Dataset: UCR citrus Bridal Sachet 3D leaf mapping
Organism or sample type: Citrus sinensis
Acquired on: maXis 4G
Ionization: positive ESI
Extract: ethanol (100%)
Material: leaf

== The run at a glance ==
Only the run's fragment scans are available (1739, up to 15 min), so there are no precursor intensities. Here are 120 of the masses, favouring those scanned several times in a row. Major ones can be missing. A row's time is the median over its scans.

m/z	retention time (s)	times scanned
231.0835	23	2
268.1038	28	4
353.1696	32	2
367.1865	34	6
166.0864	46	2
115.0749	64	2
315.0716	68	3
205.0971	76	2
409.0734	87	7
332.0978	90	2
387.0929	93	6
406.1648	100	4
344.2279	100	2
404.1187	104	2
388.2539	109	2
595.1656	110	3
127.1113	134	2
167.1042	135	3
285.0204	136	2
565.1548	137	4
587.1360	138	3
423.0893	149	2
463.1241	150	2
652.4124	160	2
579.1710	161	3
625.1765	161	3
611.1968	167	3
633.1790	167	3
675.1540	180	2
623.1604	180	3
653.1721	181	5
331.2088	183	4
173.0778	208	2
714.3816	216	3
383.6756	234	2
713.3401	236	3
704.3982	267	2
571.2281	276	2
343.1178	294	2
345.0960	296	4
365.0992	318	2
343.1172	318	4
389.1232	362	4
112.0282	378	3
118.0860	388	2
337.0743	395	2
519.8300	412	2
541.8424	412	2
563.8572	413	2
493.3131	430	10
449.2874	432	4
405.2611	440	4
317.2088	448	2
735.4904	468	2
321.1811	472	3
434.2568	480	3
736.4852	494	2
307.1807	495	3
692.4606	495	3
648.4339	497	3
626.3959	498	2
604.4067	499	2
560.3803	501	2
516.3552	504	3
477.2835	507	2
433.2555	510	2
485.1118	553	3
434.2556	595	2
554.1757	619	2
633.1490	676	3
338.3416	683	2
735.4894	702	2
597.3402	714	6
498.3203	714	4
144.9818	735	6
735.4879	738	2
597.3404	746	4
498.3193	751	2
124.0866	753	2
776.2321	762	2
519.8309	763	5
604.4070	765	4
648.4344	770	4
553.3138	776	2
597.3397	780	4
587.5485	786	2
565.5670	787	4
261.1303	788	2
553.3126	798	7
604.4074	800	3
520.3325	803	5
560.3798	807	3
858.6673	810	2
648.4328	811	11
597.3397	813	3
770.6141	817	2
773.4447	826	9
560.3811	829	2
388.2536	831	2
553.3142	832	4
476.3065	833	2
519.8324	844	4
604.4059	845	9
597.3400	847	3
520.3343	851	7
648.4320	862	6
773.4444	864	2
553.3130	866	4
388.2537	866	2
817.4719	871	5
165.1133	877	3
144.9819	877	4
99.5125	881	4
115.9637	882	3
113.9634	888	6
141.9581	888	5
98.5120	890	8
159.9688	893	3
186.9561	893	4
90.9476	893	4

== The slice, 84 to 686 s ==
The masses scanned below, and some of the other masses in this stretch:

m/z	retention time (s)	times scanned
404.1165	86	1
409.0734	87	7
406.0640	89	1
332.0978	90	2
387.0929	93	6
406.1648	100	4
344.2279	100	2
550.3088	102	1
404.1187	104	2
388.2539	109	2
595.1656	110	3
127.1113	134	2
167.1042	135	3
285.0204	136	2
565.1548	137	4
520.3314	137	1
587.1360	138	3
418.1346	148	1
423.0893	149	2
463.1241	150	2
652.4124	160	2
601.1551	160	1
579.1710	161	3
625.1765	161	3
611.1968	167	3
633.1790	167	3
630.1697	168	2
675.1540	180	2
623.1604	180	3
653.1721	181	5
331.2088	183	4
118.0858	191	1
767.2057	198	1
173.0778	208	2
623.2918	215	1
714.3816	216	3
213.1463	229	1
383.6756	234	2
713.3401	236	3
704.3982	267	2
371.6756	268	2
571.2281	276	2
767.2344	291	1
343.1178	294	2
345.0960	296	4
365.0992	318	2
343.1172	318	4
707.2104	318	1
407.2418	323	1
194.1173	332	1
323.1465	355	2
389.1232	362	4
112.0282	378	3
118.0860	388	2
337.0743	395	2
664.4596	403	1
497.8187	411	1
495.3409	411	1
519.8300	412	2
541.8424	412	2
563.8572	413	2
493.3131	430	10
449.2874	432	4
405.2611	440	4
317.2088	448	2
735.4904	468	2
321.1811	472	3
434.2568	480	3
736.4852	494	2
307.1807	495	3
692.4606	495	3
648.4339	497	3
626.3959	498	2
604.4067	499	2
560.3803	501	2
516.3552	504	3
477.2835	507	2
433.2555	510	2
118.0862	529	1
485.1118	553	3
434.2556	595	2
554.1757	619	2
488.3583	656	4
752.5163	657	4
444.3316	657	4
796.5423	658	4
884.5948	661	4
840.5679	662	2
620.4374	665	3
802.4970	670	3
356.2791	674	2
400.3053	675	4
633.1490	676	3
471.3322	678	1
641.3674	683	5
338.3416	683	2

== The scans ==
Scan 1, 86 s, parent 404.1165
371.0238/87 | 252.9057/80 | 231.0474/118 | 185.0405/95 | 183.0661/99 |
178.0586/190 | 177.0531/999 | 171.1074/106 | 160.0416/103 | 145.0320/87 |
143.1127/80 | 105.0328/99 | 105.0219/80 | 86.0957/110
Likely O-Feruloylgalactaric acid, COc1cc(C=CC(=O)OC(C(=O)O)C(O)C(O)C(O)C(=O)O)ccc1O (C16H18O11, [M+NH4]+). Class: Organooxygen compounds. Another ion of the same compound would help confirm this.
Peaks:
- m/z 231.0474 C9H11O7+
- m/z 183.0661 C9H11O4+
- m/z 177.0531 C10H9O3+ feruloyl acylium
- m/z 105.0328 C7H5O+

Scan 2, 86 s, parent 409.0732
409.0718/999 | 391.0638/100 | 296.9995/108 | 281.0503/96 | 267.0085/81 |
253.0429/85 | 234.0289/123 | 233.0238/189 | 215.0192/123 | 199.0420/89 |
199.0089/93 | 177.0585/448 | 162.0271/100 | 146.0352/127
Elutes with scan 1, and together they fit one molecule, C16H18O11, as [M+NH4]+ there and [M+Na]+ here. The ion is then C16H18NaO11+.
Structure candidates for C16H18O11 [M+Na]+, most likely first:
- O-Feruloylgalactaric acid, COc1cc(C=CC(=O)OC(C(=O)O)C(O)C(O)C(O)C(=O)O)ccc1O, p=15%
- other, p=85%
Peaks:
- m/z 409.0718 C16H18NaO11+ precursor
- m/z 391.0638 C16H16NaO10+ (H2O lost)
- m/z 281.0503 C9H13O10+
- m/z 267.0085 C9H8NaO8+
- m/z 215.0192 C8H7O7+

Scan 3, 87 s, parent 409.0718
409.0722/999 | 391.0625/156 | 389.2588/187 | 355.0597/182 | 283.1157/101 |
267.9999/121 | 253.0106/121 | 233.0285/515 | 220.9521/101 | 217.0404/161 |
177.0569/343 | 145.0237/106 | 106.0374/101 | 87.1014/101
Elutes with scan 1, and the two masses fit one molecule, C16H18O11, as [M+NH4]+ there and [M+Na]+ here. So this ion is probably C16H18NaO11+.

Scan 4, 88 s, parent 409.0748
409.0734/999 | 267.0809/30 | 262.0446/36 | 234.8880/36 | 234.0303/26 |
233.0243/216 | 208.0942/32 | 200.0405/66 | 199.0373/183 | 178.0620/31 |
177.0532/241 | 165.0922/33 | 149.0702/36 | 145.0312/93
Appears at about the same time as scan 1, and the two masses fit one molecule, C16H18O11, as [M+NH4]+ there and [M+Na]+ here. Likely O-Feruloylgalactaric acid, COc1cc(C=CC(=O)OC(C(=O)O)C(O)C(O)C(O)C(=O)O)ccc1O (C16H18O11, [M+Na]+). Class: Organooxygen compounds.
Structure candidates for C16H18O11 [M+Na]+, most likely first:
- O-Feruloylgalactaric acid, COc1cc(C=CC(=O)OC(C(=O)O)C(O)C(O)C(O)C(=O)O)ccc1O, p=80%
- other, p=20%

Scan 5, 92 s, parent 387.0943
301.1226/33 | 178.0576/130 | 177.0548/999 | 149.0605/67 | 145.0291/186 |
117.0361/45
Likely formula C16H18O11 ([M+H]+, ion C16H19O11+). This scan alone may not settle the call.
Structure candidates for C16H18O11 [M+H]+, most likely first:
- O-Feruloylgalactaric acid, COc1cc(C=CC(=O)OC(C(=O)O)C(O)C(O)C(O)C(=O)O)ccc1O, p=26%
- other, p=74%
Peaks:
- m/z 177.0548 C10H9O3+
- m/z 149.0605 C9H9O2+
- m/z 145.0291 C9H5O2+

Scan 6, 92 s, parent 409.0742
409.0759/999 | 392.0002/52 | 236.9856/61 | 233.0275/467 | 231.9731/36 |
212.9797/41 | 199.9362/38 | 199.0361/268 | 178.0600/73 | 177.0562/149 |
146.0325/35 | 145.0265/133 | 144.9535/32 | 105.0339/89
Comes out with scan 1, and the two masses fit one molecule, C16H18O11, as [M+NH4]+ there and [M+Na]+ here. So this ion is probably C16H18NaO11+.
Structure candidates for C16H18O11 [M+Na]+, most likely first:
- O-Feruloylgalactaric acid, COc1cc(C=CC(=O)OC(C(=O)O)C(O)C(O)C(O)C(=O)O)ccc1O, p=15%
- other, p=85%
Peaks:
- m/z 409.0759 C16H18NaO11+ precursor
- m/z 199.0361 C10H8NaO3+
- m/z 105.0339 C7H5O+

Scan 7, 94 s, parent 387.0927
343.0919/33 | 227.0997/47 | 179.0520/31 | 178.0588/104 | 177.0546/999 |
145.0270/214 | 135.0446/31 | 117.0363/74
Likely formula C16H18O11 ([M+H]+, ion C16H19O11+). This scan alone may not settle the call.
Structure candidates for C16H18O11 [M+H]+, most likely first:
- O-Feruloylgalactaric acid, COc1cc(C=CC(=O)OC(C(=O)O)C(O)C(O)C(O)C(=O)O)ccc1O, p=26%
- other, p=74%
Peaks:
- m/z 177.0546 C10H9O3+
- m/z 145.0270 C9H5O2+

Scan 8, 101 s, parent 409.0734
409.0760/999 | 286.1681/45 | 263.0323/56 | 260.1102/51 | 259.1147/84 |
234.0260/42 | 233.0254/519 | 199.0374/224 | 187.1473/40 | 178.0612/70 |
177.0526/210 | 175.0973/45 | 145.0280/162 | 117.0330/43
This mass peaks at the same time as that of scan 1, and the two masses fit one molecule, C16H18O11, as [M+NH4]+ there and [M+Na]+ here. Likely O-Feruloylgalactaric acid, COc1cc(C=CC(=O)OC(C(=O)O)C(O)C(O)C(O)C(=O)O)ccc1O (C16H18O11, [M+Na]+). Class: Organooxygen compounds.
Structure candidates for C16H18O11 [M+Na]+, most likely first:
- O-Feruloylgalactaric acid, COc1cc(C=CC(=O)OC(C(=O)O)C(O)C(O)C(O)C(=O)O)ccc1O, p=79%
- other, p=21%
Peaks:
- m/z 409.0760 C16H18NaO11+ precursor
- m/z 233.0254 C6H10NaO8+
- m/z 175.0973 C8H15O4+
- m/z 145.0280 C9H5O2+
- m/z 117.0330 C8H5O+

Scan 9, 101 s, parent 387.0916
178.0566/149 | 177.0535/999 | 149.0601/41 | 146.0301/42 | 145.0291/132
[M+H]+ of C16H18O11; best candidate, uncertain: O-Feruloylgalactaric acid, COc1cc(C=CC(=O)OC(C(=O)O)C(O)C(O)C(O)C(=O)O)ccc1O.
Structure candidates for C16H18O11 [M+H]+, most likely first:
- O-Feruloylgalactaric acid, COc1cc(C=CC(=O)OC(C(=O)O)C(O)C(O)C(O)C(=O)O)ccc1O, p=50%
- other, p=50%
Peaks:
- m/z 177.0535 C10H9O3+
- m/z 149.0601 C9H9O2+
- m/z 145.0291 C9H5O2+

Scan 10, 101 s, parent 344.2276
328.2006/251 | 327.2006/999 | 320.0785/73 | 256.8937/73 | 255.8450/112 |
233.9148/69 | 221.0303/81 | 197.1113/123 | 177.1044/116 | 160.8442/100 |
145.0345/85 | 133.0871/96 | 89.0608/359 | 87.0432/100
Likely heptaethylene glycol, OCCOCCOCCOCCOCCOCCOCCO (C14H30O8, [M+NH4]+). Class: Organooxygen compounds. This scan alone may not settle the call.
Structure candidates for C14H30O8 [M+NH4]+, most likely first:
- heptaethylene glycol, OCCOCCOCCOCCOCCOCCOCCO, p=89%
- other, p=11%
Peaks:
- m/z 327.2006 C14H31O8+ (NH3 lost)
- m/z 89.0608 C4H9O2+ (*CCOCCO)
- m/z 87.0432 C4H7O2+

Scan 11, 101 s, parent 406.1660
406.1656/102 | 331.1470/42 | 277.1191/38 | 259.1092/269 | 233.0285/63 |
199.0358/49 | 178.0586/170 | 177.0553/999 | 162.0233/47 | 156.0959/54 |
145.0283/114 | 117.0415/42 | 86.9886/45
Tentative composition C24H24NO5+. This scan alone may not settle the call.
Peaks:
- m/z 406.1656 C24H24NO5+ precursor
- m/z 259.1092 C19H15O+
- m/z 177.0553 C10H9O3+
- m/z 145.0283 C9H5O2+

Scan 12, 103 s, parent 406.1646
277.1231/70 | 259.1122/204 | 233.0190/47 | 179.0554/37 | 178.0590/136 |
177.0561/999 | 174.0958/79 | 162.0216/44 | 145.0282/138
Tentative composition C24H24NO5+. This scan alone may not settle the call.
Peaks:
- m/z 277.1231 C19H17O2+
- m/z 259.1122 C19H15O+
- m/z 145.0282 C9H5O2+

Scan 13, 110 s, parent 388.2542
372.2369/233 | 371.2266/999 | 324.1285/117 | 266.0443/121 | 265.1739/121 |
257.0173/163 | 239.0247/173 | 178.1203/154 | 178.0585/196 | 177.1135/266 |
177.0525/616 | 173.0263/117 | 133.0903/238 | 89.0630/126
The ion is C16H38NO9+. Class: Organooxygen compounds. This scan alone may not settle the call.
Peaks:
- m/z 371.2266 C16H35O9+ (NH3 lost)
- m/z 178.1203 C11H16NO+
- m/z 177.0525 C10H9O3+

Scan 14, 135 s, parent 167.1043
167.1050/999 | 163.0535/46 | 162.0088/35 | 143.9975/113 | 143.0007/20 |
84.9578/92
Reads as siloxane background ion. This scan alone may not settle the call.

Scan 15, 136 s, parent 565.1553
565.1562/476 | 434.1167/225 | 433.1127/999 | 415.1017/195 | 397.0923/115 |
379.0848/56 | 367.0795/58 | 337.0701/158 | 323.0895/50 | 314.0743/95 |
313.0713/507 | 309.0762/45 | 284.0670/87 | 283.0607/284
Likely formula C26H28O14 ([M+H]+, ion C26H29O14+). Class: Flavonoids.
Structure candidates for C26H28O14 [M+H]+, most likely first:
- Isovitexin 2''-O-arabinoside, O=c1cc(-c2ccc(O)cc2)oc2cc(O)c(C3OC(CO)C(O)C(O)C3OC3OCC(O)C(O)C3O)c(O)c12, p=10%
- O=c1cc(-c2ccc(O)cc2)oc2c(C3OC(CO)C(O)C(O)C3OC3OCC(O)C(O)C3O)c(O)cc(O)c12, p=6%
- O=c1cc(-c2ccc(O)cc2)oc2c(C3OC(CO)C(O)C(O)C3OC3OC(CO)C(O)C3O)c(O)cc(O)c12, p=4%
- other, p=80%
Peaks:
- m/z 565.1562 C26H29O14+ precursor
- m/z 433.1127 C21H21O10+
- m/z 415.1017 C21H19O9+
- m/z 379.0848 C14H19O12+
- m/z 367.0795 C20H15O7+
- m/z 337.0701 C19H13O6+
- m/z 323.0895 C19H15O5+
- m/z 313.0713 C17H13O6+
- m/z 309.0762 C18H13O5+
- m/z 283.0607 C16H11O5+

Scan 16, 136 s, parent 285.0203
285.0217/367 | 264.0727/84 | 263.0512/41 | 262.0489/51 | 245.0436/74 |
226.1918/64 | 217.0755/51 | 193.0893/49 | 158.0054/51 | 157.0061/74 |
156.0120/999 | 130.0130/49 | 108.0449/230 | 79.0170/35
Likely Sulfachloropyridazine, Nc1ccc(S(=O)(=O)Nc2ccc(Cl)nn2)cc1 (C10H9ClN4O2S, [M+H]+). Class: Benzene and substituted derivatives.
Structure candidates for C10H9ClN4O2S [M+H]+, most likely first:
- Sulfachloropyridazine, Nc1ccc(S(=O)(=O)Nc2ccc(Cl)nn2)cc1, p=79%
- Sulfaclozine, Nc1ccc(S(=O)(=O)Nc2cncc(Cl)n2)cc1, p=11%
- other, p=10%
Peaks:
- m/z 285.0217 C10H10ClN4O2S+ precursor
- m/z 157.0061 C5H5N2O2S+
- m/z 156.0120 C6H6NO2S+ (*S(=O)(=O)c1ccc(N)cc1)
- m/z 108.0449 C6H6NO+

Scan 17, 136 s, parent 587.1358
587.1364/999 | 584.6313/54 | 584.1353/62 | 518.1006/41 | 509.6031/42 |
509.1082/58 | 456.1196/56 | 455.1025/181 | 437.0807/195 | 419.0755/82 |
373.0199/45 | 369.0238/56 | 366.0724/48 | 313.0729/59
Elutes with scan 15, and the two masses fit one molecule, C26H28O14, as [M+H]+ there and [M+Na]+ here. That would make the ion C26H28NaO14+.
Peaks:
- m/z 587.1364 C26H28NaO14+ precursor
- m/z 437.0807 C21H18NaO9+
- m/z 373.0199 C17H9O10+

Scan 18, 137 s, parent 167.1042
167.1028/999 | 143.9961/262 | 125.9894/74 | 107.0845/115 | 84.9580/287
Reads as siloxane background ion. This scan alone may not settle the call.

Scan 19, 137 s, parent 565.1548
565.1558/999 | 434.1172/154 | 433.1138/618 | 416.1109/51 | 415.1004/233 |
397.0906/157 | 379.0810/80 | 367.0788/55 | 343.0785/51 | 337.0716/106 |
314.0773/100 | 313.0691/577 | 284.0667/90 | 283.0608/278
Likely formula C26H28O14 ([M+H]+, ion C26H29O14+). Class: Flavonoids.
Structure candidates for C26H28O14 [M+H]+, most likely first:
- Isovitexin 2''-O-arabinoside, O=c1cc(-c2ccc(O)cc2)oc2cc(O)c(C3OC(CO)C(O)C(O)C3OC3OCC(O)C(O)C3O)c(O)c12, p=10%
- O=c1cc(-c2ccc(O)cc2)oc2c(C3OC(CO)C(O)C(O)C3OC3OCC(O)C(O)C3O)c(O)cc(O)c12, p=6%
- O=c1cc(-c2ccc(O)cc2)oc2c(C3OC(CO)C(O)C(O)C3OC3OC(CO)C(O)C3O)c(O)cc(O)c12, p=4%
- other, p=80%
Peaks:
- m/z 565.1558 C26H29O14+ precursor
- m/z 433.1138 C21H21O10+
- m/z 415.1004 C21H19O9+
- m/z 397.0906 C21H17O8+
- m/z 367.0788 C20H15O7+
- m/z 343.0785 C18H15O7+
- m/z 337.0716 C19H13O6+
- m/z 313.0691 C17H13O6+
- m/z 283.0608 C16H11O5+

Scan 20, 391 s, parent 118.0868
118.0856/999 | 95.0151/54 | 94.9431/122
Tentative composition C5H12NO2+. This scan alone may not settle the call.

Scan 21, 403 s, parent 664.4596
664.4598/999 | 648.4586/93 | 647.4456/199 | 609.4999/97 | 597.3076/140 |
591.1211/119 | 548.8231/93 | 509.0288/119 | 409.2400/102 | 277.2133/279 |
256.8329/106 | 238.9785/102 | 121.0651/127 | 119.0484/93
The ion is C34H66NO11+. This scan alone may not settle the call.

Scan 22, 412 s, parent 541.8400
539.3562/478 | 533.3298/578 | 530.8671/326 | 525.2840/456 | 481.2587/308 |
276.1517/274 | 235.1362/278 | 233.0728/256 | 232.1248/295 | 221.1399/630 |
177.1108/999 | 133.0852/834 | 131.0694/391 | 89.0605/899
Small ions: 89.0605 C4H9O2+. Possible markers: 89.0605 (polyethylene glycol unit). No confident formula. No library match.

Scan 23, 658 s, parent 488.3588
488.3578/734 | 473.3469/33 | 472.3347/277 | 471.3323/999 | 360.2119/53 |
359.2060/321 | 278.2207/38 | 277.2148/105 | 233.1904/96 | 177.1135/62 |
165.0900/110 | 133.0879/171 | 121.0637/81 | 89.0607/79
Likely CC(C)(C)CC(C)(C)c1ccc(OCCOCCOCCOCCOCCOCCO)cc1 (C26H46O7, [M+NH4]+). Class: Benzene and substituted derivatives.
Structure candidates for C26H46O7 [M+NH4]+, most likely first:
- CC(C)(C)CC(C)(C)c1ccc(OCCOCCOCCOCCOCCOCCO)cc1, p=76%
- other, p=24%
Peaks:
- m/z 488.3578 C26H50NO7+ precursor
- m/z 471.3323 C26H47O7+ (NH3 lost)
- m/z 359.2060 C18H31O7+ (*c1ccc(OCCOCCOCCOCCOCCOCCO)cc1)
- m/z 165.0900 C10H13O2+
- m/z 121.0637 C8H9O+

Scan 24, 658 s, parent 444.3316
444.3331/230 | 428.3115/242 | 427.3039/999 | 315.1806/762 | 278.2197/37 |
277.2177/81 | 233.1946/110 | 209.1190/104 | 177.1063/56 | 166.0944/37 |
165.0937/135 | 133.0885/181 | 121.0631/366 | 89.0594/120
Likely CC(C)(C)CC(C)(C)c1ccc(OCCOCCOCCOCCOCCO)cc1 (C24H42O6, [M+NH4]+). Class: Benzene and substituted derivatives.
Structure candidates for C24H42O6 [M+NH4]+, most likely first:
- CC(C)(C)CC(C)(C)c1ccc(OCCOCCOCCOCCOCCO)cc1, p=73%
- CCCCCC(C)(C)c1ccc(OCCOCCOCCOCCOCCO)cc1, p=5%
- other, p=22%
Peaks:
- m/z 444.3331 C24H46NO6+ precursor
- m/z 427.3039 C24H43O6+ (NH3 lost)
- m/z 315.1806 C16H27O6+ (*c1ccc(OCCOCCOCCOCCOCCO)cc1)
- m/z 121.0631 C8H9O+

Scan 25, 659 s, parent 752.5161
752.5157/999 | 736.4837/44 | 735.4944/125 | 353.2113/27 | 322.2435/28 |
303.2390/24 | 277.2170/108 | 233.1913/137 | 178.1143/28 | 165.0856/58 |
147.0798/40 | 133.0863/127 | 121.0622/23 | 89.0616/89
Tentative composition C38H74NO13+. This scan alone may not settle the call.
Peaks:
- m/z 752.5157 C38H74NO13+ precursor
- m/z 736.4837 C37H70NO13+ (CH4 lost)
- m/z 353.2113 C23H29O3+
- m/z 277.2170 C18H29O2+
- m/z 147.0798 C10H11O+
- m/z 133.0863 C6H13O3+

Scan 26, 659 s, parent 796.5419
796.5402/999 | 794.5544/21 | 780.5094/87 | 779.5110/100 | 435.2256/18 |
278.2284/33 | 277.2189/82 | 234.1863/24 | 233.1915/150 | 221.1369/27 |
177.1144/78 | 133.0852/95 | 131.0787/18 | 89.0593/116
Tentative composition C40H78NO14+.
Structure candidates for C40H74O14 [M+NH4]+, most likely first:
- Triton X-100.13, CC(C)(C)CC(C)(C)c1ccc(OCCOCCOCCOCCOCCOCCOCCOCCOCCOCCOCCOCCOCCO)cc1, p=14%
- CCCCCCCCc1ccc(OCCOCCOCCOCCOCCOCCOCCOCCOCCOCCOCCOCCOCCO)cc1, p=9%
- other, p=77%
Peaks:
- m/z 796.5402 C40H78NO14+ precursor
- m/z 780.5094 C39H74NO14+ (CH4 lost)
- m/z 779.5110 C40H75O14+ (NH3 lost)
- m/z 234.1863 C15H24NO+
- m/z 221.1369 C10H21O5+
- m/z 133.0852 C6H13O3+
- m/z 89.0593 C4H9O2+

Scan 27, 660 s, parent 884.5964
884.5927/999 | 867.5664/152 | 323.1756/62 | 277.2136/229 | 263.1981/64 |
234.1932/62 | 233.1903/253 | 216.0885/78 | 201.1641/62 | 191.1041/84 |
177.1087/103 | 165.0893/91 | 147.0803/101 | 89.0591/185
Losses from the precursor: NH3 to 867.5664. Small ions: 89.0591 C4H9O2+. Possible markers: 89.0591 (polyethylene glycol unit). No confident formula. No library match.

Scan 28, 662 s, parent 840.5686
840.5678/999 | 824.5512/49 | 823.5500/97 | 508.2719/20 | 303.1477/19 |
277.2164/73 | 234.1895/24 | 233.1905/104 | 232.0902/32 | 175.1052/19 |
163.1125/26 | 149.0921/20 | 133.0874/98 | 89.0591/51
Tentative composition C42H82NO15+. This scan alone may not settle the call.
Structure candidates for C42H78O15 [M+NH4]+, most likely first:
- CCCCCCCCc1ccc(OCCOCCOCCOCCOCCOCCOCCOCCOCCOCCOCCOCCOCCOCCO)cc1, p=10%
- Triton X-100.14, CC(C)(C)CC(C)(C)c1ccc(OCCOCCOCCOCCOCCOCCOCCOCCOCCOCCOCCOCCOCCOCCO)cc1, p=5%
- other, p=85%
Peaks:
- m/z 840.5678 C42H82NO15+ precursor
- m/z 508.2719 C23H42NO11+
- m/z 277.2164 C18H29O2+
- m/z 163.1125 C11H15O+
- m/z 89.0591 C4H9O2+

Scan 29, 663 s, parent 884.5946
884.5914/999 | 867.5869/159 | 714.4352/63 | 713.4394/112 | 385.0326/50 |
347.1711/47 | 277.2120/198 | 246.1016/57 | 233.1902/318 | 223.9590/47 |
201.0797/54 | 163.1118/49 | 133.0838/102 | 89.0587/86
Small ions: 89.0587 C4H9O2+. Possible markers: 89.0587 (polyethylene glycol unit). No confident formula. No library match.

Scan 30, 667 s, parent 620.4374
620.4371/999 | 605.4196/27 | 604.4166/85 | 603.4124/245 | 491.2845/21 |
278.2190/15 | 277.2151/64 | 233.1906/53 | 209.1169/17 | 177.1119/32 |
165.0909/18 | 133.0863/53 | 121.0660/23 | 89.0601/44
[M+NH4]+ of C32H58O10; best candidate, uncertain: Igepal CA, CC(C)(C)CC(C)(C)c1ccc(OCCOCCOCCOCCOCCOCCOCCOCCOCCO)cc1. Class: Benzene and substituted derivatives.
Structure candidates for C32H58O10 [M+NH4]+, most likely first:
- Igepal CA, CC(C)(C)CC(C)(C)c1ccc(OCCOCCOCCOCCOCCOCCOCCOCCOCCO)cc1, p=59%
- CCCCCCCCc1ccc(OCCOCCOCCOCCOCCOCCOCCOCCOCCO)cc1, p=13%
- other, p=28%
Peaks:
- m/z 620.4371 C32H62NO10+ precursor
- m/z 603.4124 C32H59O10+ (NH3 lost)
- m/z 491.2845 C24H43O10+
- m/z 277.2151 C18H29O2+
- m/z 209.1169 C12H17O3+
- m/z 165.0909 C10H13O2+
- m/z 133.0863 C6H13O3+
- m/z 89.0601 C4H9O2+

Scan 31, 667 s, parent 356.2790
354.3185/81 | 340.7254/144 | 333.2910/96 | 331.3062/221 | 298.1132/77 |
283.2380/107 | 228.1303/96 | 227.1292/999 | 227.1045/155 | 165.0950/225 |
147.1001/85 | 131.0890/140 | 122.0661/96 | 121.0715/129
[M+NH4]+ of C20H34O4; best candidate, uncertain: CC(C)(C)CC(C)(C)c1ccc(OCCOCCOCCO)cc1. This scan alone may not settle the call.
Structure candidates for C20H34O4 [M+NH4]+, most likely first:
- CC(C)(C)CC(C)(C)c1ccc(OCCOCCOCCO)cc1, p=68%
- CCCCCC(C)(C)c1ccc(OCCOCCOCCO)cc1, p=3%
- other, p=29%
Peaks:
- m/z 227.1292 C12H19O4+
- m/z 147.1001 C7H15O3+

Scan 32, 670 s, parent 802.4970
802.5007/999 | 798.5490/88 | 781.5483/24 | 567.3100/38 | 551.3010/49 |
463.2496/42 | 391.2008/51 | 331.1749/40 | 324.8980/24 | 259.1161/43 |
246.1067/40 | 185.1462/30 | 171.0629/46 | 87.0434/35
Small ions: 87.0434 C4H7O2+. No confident formula. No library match.

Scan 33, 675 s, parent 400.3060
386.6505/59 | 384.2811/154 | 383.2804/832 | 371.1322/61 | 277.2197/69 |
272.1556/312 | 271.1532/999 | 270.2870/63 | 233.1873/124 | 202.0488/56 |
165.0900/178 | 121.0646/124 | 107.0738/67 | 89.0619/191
The ion is C22H42NO5+. This scan alone may not settle the call.
Peaks:
- m/z 383.2804 C22H39O5+ (NH3 lost)
- m/z 271.1532 C14H23O5+
- m/z 165.0900 C10H13O2+
- m/z 121.0646 C8H9O+

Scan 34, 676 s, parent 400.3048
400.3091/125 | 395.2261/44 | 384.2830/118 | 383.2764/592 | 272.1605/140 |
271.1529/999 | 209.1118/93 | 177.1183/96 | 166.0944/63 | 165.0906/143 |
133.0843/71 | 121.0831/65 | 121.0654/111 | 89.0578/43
[M+NH4]+ of C22H38O5; best candidate, uncertain: Triton X-45(n=4), CC(C)(C)CC(C)(C)c1ccc(OCCOCCOCCOCCO)cc1. Class: Benzene and substituted derivatives.
Structure candidates for C22H38O5 [M+NH4]+, most likely first:
- Triton X-45(n=4), CC(C)(C)CC(C)(C)c1ccc(OCCOCCOCCOCCO)cc1, p=58%
- CCCCCC(C)(C)c1ccc(OCCOCCOCCOCCO)cc1, p=3%
- other, p=39%
Peaks:
- m/z 383.2764 C22H39O5+ (NH3 lost)
- m/z 271.1529 C14H23O5+
- m/z 165.0906 C10H13O2+
- m/z 121.0654 C8H9O+

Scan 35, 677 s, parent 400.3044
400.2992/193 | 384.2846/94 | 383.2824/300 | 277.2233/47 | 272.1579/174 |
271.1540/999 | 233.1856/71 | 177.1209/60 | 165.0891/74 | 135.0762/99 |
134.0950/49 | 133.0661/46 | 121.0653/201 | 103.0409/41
[M+NH4]+ of C22H38O5; best candidate, uncertain: Triton X-45(n=4), CC(C)(C)CC(C)(C)c1ccc(OCCOCCOCCOCCO)cc1. Class: Benzene and substituted derivatives.
Structure candidates for C22H38O5 [M+NH4]+, most likely first:
- Triton X-45(n=4), CC(C)(C)CC(C)(C)c1ccc(OCCOCCOCCOCCO)cc1, p=68%
- other, p=32%
Peaks:
- m/z 271.1540 C14H23O5+
- m/z 165.0891 C10H13O2+
- m/z 121.0653 C8H9O+

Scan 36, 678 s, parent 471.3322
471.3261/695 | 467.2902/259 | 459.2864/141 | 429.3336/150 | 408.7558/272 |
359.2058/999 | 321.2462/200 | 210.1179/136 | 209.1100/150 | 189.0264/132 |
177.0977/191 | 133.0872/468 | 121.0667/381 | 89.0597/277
Tentative composition C26H47O7+. This scan alone may not settle the call. Some main peaks are unassigned, so the spectrum may be mixed.

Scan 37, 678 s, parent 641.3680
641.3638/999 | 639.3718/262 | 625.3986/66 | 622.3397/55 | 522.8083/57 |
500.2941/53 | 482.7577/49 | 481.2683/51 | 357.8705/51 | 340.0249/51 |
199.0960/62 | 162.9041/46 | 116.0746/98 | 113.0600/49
The ion is C32H58KO10+. Another ion of the same compound would help confirm this.

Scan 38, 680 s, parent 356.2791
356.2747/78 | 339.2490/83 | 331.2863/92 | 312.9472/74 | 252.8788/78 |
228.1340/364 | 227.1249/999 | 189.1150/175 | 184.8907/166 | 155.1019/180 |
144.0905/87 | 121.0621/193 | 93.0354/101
Likely CC(C)(C)CC(C)(C)c1ccc(OCCOCCOCCO)cc1 (C20H34O4, [M+NH4]+). Class: Benzene and substituted derivatives. This scan alone may not settle the call.
Structure candidates for C20H34O4 [M+NH4]+, most likely first:
- CC(C)(C)CC(C)(C)c1ccc(OCCOCCOCCO)cc1, p=71%
- other, p=29%
Peaks:
- m/z 356.2747 C20H38NO4+ precursor
- m/z 339.2490 C20H35O4+ (NH3 lost)
- m/z 227.1249 C12H19O4+ (*c1ccc(OCCOCCOCCO)cc1)

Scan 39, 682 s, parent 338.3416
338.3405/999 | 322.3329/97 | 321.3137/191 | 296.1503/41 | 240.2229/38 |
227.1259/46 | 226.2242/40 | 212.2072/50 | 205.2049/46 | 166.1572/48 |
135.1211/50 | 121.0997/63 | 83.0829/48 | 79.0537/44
Tentative composition C22H44NO+.

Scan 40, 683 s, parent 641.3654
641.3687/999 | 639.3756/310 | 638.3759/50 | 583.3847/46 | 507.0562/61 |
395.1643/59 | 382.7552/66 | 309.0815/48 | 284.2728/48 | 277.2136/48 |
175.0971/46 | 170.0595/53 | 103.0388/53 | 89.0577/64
The ion is C32H58KO10+. Another ion of the same compound would help confirm this.

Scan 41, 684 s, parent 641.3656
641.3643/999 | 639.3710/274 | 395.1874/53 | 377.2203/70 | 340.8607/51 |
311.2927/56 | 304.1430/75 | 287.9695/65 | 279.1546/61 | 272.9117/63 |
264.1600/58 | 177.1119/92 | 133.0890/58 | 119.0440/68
The ion is C32H58KO10+. Another ion of the same compound would help confirm this.

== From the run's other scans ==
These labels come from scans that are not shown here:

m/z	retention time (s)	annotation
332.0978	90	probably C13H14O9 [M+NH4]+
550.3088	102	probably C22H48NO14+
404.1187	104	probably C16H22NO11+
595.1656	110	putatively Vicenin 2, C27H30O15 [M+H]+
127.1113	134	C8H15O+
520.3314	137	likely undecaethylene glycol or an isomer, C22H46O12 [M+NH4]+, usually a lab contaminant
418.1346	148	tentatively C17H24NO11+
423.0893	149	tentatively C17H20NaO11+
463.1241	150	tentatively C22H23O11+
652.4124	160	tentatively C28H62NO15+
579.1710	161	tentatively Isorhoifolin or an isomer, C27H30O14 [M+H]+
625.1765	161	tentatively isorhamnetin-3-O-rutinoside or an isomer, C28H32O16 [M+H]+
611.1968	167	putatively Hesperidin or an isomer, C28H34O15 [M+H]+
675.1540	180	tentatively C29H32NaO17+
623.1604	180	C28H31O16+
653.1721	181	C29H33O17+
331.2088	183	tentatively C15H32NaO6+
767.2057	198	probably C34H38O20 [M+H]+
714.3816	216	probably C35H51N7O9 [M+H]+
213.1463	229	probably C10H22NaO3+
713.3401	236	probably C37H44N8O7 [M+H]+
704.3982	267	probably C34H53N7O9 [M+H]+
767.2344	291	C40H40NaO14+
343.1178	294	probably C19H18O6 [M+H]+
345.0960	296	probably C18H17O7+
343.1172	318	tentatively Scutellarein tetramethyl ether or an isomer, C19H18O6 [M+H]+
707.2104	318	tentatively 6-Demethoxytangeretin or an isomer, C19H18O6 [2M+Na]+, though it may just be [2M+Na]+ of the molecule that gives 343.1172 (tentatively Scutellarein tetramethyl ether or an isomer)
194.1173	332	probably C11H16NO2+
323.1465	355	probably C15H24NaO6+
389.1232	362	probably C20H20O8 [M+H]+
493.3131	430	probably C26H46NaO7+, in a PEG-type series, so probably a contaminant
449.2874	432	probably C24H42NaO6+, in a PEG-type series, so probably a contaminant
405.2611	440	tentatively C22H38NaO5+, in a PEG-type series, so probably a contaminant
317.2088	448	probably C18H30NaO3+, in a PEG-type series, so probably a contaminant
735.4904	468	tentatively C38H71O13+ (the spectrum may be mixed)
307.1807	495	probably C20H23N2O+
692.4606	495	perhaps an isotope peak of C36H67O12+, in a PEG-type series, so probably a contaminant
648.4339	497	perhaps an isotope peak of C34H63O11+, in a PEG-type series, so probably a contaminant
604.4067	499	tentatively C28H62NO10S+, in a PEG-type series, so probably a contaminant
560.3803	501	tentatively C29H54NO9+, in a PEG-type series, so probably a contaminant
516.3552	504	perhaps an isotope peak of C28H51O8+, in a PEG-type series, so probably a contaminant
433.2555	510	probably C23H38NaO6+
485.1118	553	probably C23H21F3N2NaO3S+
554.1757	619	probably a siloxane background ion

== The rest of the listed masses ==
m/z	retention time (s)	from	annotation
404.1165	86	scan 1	likely O-Feruloylgalactaric acid, C16H18O11 [M+NH4]+
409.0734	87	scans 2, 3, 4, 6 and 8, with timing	probably [M+Na]+ of the molecule that gives 404.1165 (likely O-Feruloylgalactaric acid)
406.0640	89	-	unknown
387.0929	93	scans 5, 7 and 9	tentatively O-Feruloylgalactaric acid, C16H18O11 [M+H]+
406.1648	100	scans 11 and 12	tentatively C24H24NO5+
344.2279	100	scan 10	likely heptaethylene glycol, C14H30O8 [M+NH4]+, usually a lab contaminant
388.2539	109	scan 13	probably C16H38NO9+
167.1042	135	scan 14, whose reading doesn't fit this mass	unknown
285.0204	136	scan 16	likely Sulfachloropyridazine, C10H9ClN4O2S [M+H]+, often an added standard
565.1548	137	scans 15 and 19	probably C26H28O14 [M+H]+
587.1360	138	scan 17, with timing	probably [M+Na]+ of the molecule that gives 565.1548 (C26H28O14)
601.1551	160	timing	probably [M+Na]+ of the molecule that gives 579.1710 (tentatively Isorhoifolin or an isomer)
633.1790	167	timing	probably [M+Na]+ of the molecule that gives 611.1968 (putatively Hesperidin or an isomer)
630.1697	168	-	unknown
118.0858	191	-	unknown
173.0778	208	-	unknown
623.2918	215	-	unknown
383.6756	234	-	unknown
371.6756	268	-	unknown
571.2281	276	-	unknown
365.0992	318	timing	probably [M+Na]+ of the molecule that gives 343.1172 (tentatively Scutellarein tetramethyl ether or an isomer)
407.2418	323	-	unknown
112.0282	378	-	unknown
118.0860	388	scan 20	tentatively C5H12NO2+
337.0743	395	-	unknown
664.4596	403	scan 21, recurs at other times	probably C34H66NO11+ (perhaps background, or a peak's tail)
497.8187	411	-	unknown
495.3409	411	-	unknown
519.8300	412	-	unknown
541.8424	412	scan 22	unknown
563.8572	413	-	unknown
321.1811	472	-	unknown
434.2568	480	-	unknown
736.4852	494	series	likely an ethoxylated polymer, one of a series 44.026 Da apart in neutral mass
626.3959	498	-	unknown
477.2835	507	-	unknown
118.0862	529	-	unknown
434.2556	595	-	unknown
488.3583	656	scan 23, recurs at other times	likely CC(C)(C)CC(C)(C)c1ccc(OCCOCCOCCOCCOCCOCCO)cc1, C26H46O7 [M+NH4]+, usually a lab contaminant (perhaps background, or a peak's tail)
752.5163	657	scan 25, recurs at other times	tentatively C38H74NO13+ (perhaps background, or a peak's tail)
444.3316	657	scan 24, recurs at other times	likely CC(C)(C)CC(C)(C)c1ccc(OCCOCCOCCOCCOCCO)cc1, C24H42O6 [M+NH4]+, usually a lab contaminant (perhaps background, or a peak's tail)
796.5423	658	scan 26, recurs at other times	tentatively C40H78NO14+ (perhaps background, or a peak's tail)
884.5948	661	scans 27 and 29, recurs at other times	unknown (perhaps background, or a peak's tail)
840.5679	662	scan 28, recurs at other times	tentatively C42H82NO15+ (perhaps background, or a peak's tail)
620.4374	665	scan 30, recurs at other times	tentatively Igepal CA, C32H58O10 [M+NH4]+, usually a lab contaminant (perhaps background, or a peak's tail)
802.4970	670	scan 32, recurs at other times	unknown (perhaps background, or a peak's tail)
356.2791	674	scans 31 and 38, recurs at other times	likely CC(C)(C)CC(C)(C)c1ccc(OCCOCCOCCO)cc1, C20H34O4 [M+NH4]+, usually a lab contaminant (perhaps background, or a peak's tail)
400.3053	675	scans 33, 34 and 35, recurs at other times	tentatively Triton X-45(n=4), C22H38O5 [M+NH4]+, usually a lab contaminant (perhaps background, or a peak's tail)
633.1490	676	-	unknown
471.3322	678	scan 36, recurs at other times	tentatively C26H47O7+ (the spectrum may be mixed) (perhaps background, or a peak's tail)
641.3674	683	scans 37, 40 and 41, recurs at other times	probably C32H58KO10+ (perhaps background, or a peak's tail)
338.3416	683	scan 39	tentatively C22H44NO+

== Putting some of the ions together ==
- At 86 s, 2 masses probably come from one molecule, likely O-Feruloylgalactaric acid (C16H18O11): 404.1165 [M+NH4]+ and 409.0734 [M+Na]+.
- At 137 s, 2 masses probably come from one molecule, C26H28O14: 565.1548 [M+H]+ and 587.1360 [M+Na]+.
- At 161 s, 2 masses probably come from one molecule, tentatively Isorhoifolin or an isomer (C27H30O14): 579.1710 [M+H]+ and 601.1551 [M+Na]+.
- At 167 s, 2 masses probably come from one molecule, putatively Hesperidin or an isomer (C28H34O15): 611.1968 [M+H]+ and 633.1790 [M+Na]+.
- At 318 s, 2 masses probably come from one molecule, tentatively Scutellarein tetramethyl ether or an isomer (C19H18O6): 343.1172 [M+H]+ and 365.0992 [M+Na]+.